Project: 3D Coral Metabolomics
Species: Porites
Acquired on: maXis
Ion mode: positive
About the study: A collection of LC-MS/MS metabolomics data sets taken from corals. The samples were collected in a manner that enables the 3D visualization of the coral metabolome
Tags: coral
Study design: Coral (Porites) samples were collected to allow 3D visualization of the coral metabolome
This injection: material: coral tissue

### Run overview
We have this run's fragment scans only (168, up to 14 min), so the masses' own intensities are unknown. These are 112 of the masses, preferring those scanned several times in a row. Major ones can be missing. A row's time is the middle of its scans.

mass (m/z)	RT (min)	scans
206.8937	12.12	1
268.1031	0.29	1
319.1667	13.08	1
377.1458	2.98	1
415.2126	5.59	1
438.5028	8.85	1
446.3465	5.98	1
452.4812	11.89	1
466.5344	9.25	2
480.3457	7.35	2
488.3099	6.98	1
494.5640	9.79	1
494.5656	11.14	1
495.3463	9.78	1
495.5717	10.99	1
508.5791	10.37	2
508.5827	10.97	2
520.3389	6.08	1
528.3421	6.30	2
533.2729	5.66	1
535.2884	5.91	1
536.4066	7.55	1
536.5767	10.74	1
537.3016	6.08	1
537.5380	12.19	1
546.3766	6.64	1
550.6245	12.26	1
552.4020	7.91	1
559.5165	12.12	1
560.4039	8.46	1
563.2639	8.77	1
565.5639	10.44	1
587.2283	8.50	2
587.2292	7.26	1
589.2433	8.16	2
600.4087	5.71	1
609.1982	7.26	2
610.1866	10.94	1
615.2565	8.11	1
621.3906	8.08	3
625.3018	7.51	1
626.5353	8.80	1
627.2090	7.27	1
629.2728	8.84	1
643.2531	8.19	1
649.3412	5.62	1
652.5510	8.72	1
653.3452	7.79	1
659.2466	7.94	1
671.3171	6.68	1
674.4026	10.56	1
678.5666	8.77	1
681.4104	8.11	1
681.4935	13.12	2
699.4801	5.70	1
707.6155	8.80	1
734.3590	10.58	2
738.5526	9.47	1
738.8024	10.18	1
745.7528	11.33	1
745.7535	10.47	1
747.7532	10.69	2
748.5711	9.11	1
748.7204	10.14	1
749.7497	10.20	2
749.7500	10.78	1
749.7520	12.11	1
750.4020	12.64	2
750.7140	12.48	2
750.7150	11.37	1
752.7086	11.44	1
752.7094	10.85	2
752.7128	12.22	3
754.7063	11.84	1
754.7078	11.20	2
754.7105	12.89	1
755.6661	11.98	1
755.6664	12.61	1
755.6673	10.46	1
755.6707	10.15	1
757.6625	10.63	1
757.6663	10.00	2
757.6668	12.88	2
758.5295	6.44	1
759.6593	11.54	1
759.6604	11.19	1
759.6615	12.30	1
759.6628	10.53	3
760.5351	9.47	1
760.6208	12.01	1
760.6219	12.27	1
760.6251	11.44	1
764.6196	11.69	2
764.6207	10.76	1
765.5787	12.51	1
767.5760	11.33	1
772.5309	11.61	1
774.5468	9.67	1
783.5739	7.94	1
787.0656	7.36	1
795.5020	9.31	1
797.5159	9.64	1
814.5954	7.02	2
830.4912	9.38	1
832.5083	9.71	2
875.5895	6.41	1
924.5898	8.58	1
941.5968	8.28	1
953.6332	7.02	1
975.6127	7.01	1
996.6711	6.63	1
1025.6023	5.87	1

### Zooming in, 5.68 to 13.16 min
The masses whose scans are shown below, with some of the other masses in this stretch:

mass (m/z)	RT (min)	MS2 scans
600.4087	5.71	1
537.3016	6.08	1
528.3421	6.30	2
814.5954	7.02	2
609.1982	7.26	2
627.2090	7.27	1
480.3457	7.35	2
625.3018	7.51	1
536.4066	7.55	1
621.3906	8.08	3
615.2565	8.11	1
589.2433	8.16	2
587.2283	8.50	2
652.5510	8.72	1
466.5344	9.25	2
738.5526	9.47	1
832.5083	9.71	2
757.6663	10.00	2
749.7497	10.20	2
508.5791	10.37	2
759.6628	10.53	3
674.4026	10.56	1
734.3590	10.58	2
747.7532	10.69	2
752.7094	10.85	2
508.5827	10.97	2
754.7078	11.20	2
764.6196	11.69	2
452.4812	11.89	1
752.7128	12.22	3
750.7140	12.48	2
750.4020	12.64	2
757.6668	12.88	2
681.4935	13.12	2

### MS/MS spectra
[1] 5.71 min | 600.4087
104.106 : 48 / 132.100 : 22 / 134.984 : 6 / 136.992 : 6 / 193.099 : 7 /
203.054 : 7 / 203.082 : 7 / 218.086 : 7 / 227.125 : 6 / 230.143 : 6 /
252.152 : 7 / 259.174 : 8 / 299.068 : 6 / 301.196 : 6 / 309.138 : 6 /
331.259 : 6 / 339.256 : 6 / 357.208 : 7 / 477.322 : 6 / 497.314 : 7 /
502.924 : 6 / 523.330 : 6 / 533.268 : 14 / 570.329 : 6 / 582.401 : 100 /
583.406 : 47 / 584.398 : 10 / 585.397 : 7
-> Losses from the precursor: H2O to 582.401. Low-mass fragments fit 104.106 C5H14NO+.

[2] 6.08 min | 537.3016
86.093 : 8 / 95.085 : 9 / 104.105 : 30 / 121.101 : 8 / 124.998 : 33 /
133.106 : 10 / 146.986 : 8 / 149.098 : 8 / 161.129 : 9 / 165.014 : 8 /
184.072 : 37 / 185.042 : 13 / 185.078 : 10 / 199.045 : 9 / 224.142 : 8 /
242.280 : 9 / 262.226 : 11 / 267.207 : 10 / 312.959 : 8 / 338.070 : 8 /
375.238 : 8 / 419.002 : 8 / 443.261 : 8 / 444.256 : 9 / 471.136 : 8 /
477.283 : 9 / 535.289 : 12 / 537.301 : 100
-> Losses from the precursor: C2H4O2 to 477.283. Low-mass fragments fit 121.101 C9H13+.

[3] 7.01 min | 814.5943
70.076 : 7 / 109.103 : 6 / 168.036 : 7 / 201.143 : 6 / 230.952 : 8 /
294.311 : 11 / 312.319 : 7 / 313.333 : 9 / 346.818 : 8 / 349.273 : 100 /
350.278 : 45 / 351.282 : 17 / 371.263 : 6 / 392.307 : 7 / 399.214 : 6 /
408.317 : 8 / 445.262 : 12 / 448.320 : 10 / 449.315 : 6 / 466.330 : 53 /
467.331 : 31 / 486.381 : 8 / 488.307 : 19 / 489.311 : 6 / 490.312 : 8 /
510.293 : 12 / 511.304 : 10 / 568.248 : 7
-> Tentatively the lipid PS 39:1 (C45H86NO10P, [M+H-H2O]+). Confidence 0.57.
Peak assignments: m/z 349.273 C22H37O3+ | m/z 448.320 C23H47NO5P+ | m/z 449.315 C27H46O3P+ | m/z 466.330 C23H49NO6P+ | m/z 467.331 C27H48O4P+ | m/z 486.381 C27H52NO6+ | m/z 490.312 C21H49NO9P+ | m/z 511.304 C24H48O9P+

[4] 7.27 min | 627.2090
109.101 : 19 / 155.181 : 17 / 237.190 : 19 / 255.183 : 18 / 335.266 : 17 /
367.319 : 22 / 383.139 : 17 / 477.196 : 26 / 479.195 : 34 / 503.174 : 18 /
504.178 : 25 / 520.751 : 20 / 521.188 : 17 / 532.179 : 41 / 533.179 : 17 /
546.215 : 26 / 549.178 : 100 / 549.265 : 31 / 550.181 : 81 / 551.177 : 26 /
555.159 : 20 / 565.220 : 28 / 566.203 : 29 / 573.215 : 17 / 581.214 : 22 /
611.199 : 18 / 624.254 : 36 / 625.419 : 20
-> Low-mass fragments fit 155.181 C11H23+.

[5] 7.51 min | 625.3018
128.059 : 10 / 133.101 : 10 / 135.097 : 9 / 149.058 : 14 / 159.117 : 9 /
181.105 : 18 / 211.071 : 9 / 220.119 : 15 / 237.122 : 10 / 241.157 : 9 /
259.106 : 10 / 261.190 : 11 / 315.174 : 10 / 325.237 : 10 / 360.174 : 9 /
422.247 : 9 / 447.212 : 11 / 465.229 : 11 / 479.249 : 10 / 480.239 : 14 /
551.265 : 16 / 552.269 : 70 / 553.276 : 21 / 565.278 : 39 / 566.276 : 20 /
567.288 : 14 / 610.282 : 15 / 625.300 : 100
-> Losses from the precursor: C2H4O2 to 565.278. Low-mass fragments fit 159.117 C12H15+, 133.101 C10H13+.

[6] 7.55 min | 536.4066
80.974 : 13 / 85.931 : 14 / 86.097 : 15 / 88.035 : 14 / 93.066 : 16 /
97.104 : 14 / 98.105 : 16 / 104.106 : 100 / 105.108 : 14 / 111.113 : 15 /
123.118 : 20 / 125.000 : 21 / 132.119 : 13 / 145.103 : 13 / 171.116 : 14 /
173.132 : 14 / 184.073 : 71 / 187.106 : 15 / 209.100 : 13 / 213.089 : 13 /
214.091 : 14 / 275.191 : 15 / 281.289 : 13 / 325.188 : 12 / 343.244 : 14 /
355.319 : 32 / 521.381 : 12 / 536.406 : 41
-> Ion formula C28H59NO6P+; adduct and structure open.

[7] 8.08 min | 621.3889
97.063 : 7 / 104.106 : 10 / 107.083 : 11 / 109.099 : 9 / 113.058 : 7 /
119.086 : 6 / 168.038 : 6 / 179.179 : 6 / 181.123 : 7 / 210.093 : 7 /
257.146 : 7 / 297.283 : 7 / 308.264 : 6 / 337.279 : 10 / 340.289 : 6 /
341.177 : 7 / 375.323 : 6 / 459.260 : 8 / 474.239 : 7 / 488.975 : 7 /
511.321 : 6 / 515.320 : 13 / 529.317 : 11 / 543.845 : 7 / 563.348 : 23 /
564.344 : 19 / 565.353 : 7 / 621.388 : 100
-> Losses from the precursor: C12H20O10 to 297.283. Low-mass fragments fit 119.086 C9H11+, 104.106 C5H14NO+.

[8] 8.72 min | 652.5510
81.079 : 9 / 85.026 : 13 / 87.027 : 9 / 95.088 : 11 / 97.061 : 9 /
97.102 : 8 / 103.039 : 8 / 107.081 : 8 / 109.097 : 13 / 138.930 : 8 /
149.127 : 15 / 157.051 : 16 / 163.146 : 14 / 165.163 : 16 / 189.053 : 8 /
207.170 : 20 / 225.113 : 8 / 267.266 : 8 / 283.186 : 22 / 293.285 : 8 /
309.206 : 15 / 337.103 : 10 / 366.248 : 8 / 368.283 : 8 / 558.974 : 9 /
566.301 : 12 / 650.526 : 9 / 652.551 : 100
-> Tentative composition C39H74NO6+.

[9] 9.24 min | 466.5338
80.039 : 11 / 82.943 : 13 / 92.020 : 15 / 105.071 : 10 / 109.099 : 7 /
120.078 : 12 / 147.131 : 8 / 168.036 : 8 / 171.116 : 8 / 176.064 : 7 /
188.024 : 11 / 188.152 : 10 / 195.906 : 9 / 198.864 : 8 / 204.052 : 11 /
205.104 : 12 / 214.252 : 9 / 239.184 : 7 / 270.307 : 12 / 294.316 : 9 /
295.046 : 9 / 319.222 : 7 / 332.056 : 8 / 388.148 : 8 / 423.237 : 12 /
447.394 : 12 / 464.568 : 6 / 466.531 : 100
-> Tentative composition C32H68N+. Much of the strong signal is not assigned to this ion.

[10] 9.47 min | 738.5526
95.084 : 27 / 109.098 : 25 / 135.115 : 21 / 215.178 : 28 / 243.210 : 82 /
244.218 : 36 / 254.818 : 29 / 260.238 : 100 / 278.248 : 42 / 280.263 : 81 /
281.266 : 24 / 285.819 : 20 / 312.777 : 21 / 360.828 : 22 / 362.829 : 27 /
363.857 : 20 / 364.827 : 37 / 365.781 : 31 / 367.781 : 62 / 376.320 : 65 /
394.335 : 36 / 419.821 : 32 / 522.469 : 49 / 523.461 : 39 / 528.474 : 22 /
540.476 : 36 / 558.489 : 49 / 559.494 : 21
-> Tentative composition C42H76NO9+. Confidence 0.57.
Peak assignments: m/z 215.178 C16H23+ | m/z 243.210 C18H27+ | m/z 260.238 C18H30N+ | m/z 278.248 C18H32NO+ | m/z 280.263 C18H34NO+ | m/z 376.320 C24H42NO2+ | m/z 540.476 C36H62NO2+ | m/z 558.489 C36H64NO3+

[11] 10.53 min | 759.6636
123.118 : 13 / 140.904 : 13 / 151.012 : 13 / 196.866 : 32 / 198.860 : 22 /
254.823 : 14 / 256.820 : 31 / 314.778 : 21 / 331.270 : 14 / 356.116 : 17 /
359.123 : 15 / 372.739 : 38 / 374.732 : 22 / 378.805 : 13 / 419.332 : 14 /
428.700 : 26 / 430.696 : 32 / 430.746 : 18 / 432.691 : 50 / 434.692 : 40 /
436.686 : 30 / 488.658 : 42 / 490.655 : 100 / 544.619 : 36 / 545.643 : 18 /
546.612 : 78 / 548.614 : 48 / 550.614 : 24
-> Low-mass fragments fit 123.118 C9H15+.

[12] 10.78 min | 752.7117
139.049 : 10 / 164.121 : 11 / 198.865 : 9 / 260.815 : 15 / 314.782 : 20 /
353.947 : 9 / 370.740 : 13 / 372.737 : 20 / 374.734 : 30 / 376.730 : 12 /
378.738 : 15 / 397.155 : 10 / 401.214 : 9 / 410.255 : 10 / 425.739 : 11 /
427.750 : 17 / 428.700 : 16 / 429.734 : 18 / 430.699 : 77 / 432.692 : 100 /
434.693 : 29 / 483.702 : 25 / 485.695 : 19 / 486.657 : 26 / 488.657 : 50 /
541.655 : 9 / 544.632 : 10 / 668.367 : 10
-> Tentative composition C47H94NO5+. Much of the strong signal is not assigned to this ion.

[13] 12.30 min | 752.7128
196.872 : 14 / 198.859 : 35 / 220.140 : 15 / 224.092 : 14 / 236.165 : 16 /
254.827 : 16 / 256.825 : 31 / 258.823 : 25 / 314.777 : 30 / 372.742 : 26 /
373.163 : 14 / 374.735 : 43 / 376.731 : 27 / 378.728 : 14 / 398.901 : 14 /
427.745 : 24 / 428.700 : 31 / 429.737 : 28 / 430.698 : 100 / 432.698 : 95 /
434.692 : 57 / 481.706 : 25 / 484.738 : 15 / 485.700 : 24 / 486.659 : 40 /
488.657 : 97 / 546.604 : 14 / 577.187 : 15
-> Tentative composition C47H94NO5+. Much of the strong signal is not assigned to this ion.

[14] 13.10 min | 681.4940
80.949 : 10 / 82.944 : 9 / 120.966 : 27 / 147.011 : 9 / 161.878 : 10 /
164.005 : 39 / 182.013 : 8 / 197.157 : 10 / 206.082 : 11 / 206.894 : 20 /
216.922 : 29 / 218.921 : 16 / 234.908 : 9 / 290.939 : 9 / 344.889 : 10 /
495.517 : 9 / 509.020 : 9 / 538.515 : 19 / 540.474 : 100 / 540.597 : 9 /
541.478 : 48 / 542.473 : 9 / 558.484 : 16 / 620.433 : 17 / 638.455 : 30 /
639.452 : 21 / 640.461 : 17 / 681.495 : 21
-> Tentatively the lipid PE-Cer 34:2;O2 (C36H71N2O6P, [M+Na]+). Confidence 0.57.
Peak assignments: m/z 206.082 C11H12NO3+ | m/z 495.517 C33H67O2+ | m/z 540.474 C34H63NNaO2+ | m/z 558.484 C34H65NNaO3+ | m/z 638.455 C34H66NNaO6P+ (C2H5N lost) | m/z 639.452 C33H65N2NaO6P+ (C3H6 lost) | m/z 681.495 precursor

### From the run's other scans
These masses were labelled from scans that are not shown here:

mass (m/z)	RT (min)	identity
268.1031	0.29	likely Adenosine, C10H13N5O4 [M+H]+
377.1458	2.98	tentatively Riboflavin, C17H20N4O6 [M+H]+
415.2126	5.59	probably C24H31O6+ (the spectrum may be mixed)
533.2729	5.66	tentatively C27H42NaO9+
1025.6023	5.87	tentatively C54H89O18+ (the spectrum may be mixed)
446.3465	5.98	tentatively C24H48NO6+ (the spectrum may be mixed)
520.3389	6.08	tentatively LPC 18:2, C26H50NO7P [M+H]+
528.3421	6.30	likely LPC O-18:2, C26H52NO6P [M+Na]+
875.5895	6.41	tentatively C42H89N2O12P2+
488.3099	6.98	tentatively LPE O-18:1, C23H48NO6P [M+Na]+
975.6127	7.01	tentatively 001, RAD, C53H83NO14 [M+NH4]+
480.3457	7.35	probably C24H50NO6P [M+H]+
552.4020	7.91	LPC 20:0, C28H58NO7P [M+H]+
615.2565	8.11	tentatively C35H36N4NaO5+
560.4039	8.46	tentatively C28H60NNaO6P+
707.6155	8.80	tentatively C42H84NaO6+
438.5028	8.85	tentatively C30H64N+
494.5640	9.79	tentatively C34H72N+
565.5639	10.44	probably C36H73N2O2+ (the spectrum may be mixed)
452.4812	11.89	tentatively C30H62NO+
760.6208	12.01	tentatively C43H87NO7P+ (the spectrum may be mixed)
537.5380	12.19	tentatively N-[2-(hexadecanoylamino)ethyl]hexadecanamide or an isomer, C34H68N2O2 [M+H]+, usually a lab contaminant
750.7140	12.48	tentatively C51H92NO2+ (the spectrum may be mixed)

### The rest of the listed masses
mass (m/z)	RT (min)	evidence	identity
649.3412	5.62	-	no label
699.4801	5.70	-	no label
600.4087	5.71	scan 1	no label
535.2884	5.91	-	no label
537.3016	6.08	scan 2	no label
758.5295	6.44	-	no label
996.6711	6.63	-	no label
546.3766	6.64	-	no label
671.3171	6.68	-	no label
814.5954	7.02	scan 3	tentatively PS 39:1, C45H86NO10P [M+H-H2O]+
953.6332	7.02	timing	probably [2M+Na]+ of the molecule that gives 488.3099 (tentatively LPE O-18:1)
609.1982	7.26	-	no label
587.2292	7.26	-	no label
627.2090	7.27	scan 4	no label
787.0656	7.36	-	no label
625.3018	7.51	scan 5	no label
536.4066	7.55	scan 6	probably C28H59NO6P+
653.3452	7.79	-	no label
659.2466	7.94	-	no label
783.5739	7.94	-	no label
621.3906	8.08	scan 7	no label
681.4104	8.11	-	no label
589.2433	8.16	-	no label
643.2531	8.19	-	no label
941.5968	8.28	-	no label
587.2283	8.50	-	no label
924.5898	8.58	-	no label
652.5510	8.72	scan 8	tentatively C39H74NO6+
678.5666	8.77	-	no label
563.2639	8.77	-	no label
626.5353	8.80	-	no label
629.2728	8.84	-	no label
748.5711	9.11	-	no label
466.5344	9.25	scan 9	tentatively C32H68N+ (the spectrum may be mixed)
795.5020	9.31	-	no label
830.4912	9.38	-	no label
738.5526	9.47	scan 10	tentatively C42H76NO9+
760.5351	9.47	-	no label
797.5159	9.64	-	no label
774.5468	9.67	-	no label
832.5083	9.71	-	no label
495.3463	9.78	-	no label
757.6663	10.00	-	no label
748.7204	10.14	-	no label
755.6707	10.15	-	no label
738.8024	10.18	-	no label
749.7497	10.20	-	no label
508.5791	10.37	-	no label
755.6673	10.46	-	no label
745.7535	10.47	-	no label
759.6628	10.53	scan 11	no label
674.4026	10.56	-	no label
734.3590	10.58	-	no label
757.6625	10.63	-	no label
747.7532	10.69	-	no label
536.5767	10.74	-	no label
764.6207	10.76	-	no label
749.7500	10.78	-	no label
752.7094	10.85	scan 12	tentatively C47H94NO5+ (the spectrum may be mixed)
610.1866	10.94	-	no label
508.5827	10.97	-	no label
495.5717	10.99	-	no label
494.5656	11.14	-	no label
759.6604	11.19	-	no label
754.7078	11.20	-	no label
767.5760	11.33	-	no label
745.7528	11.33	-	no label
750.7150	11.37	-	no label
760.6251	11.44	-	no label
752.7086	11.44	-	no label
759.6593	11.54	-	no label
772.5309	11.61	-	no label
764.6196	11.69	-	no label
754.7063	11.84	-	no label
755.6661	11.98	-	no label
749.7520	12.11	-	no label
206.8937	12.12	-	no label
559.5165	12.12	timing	probably [M+Na]+ of the molecule that gives 537.5380 (tentatively N-[2-(hexadecanoylamino)ethyl]hexadecanamide or an isomer), usually a lab contaminant
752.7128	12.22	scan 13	tentatively C47H94NO5+ (the spectrum may be mixed)
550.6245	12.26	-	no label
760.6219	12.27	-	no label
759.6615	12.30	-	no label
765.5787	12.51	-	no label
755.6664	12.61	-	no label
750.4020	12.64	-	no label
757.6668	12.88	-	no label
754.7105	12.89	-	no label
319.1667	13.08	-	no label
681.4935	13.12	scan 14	tentatively PE-Cer 34:2;O2, C36H71N2O6P [M+Na]+

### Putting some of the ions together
- At 6.98 min, 2 masses probably come from one molecule, tentatively LPE O-18:1 (C23H48NO6P): 488.3099 [M+Na]+ and 953.6332 [2M+Na]+.
- At 12.19 min, 2 masses probably come from one molecule, tentatively N-[2-(hexadecanoylamino)ethyl]hexadecanamide or an isomer (C34H68N2O2), usually a lab contaminant: 537.5380 [M+H]+ and 559.5165 [M+Na]+.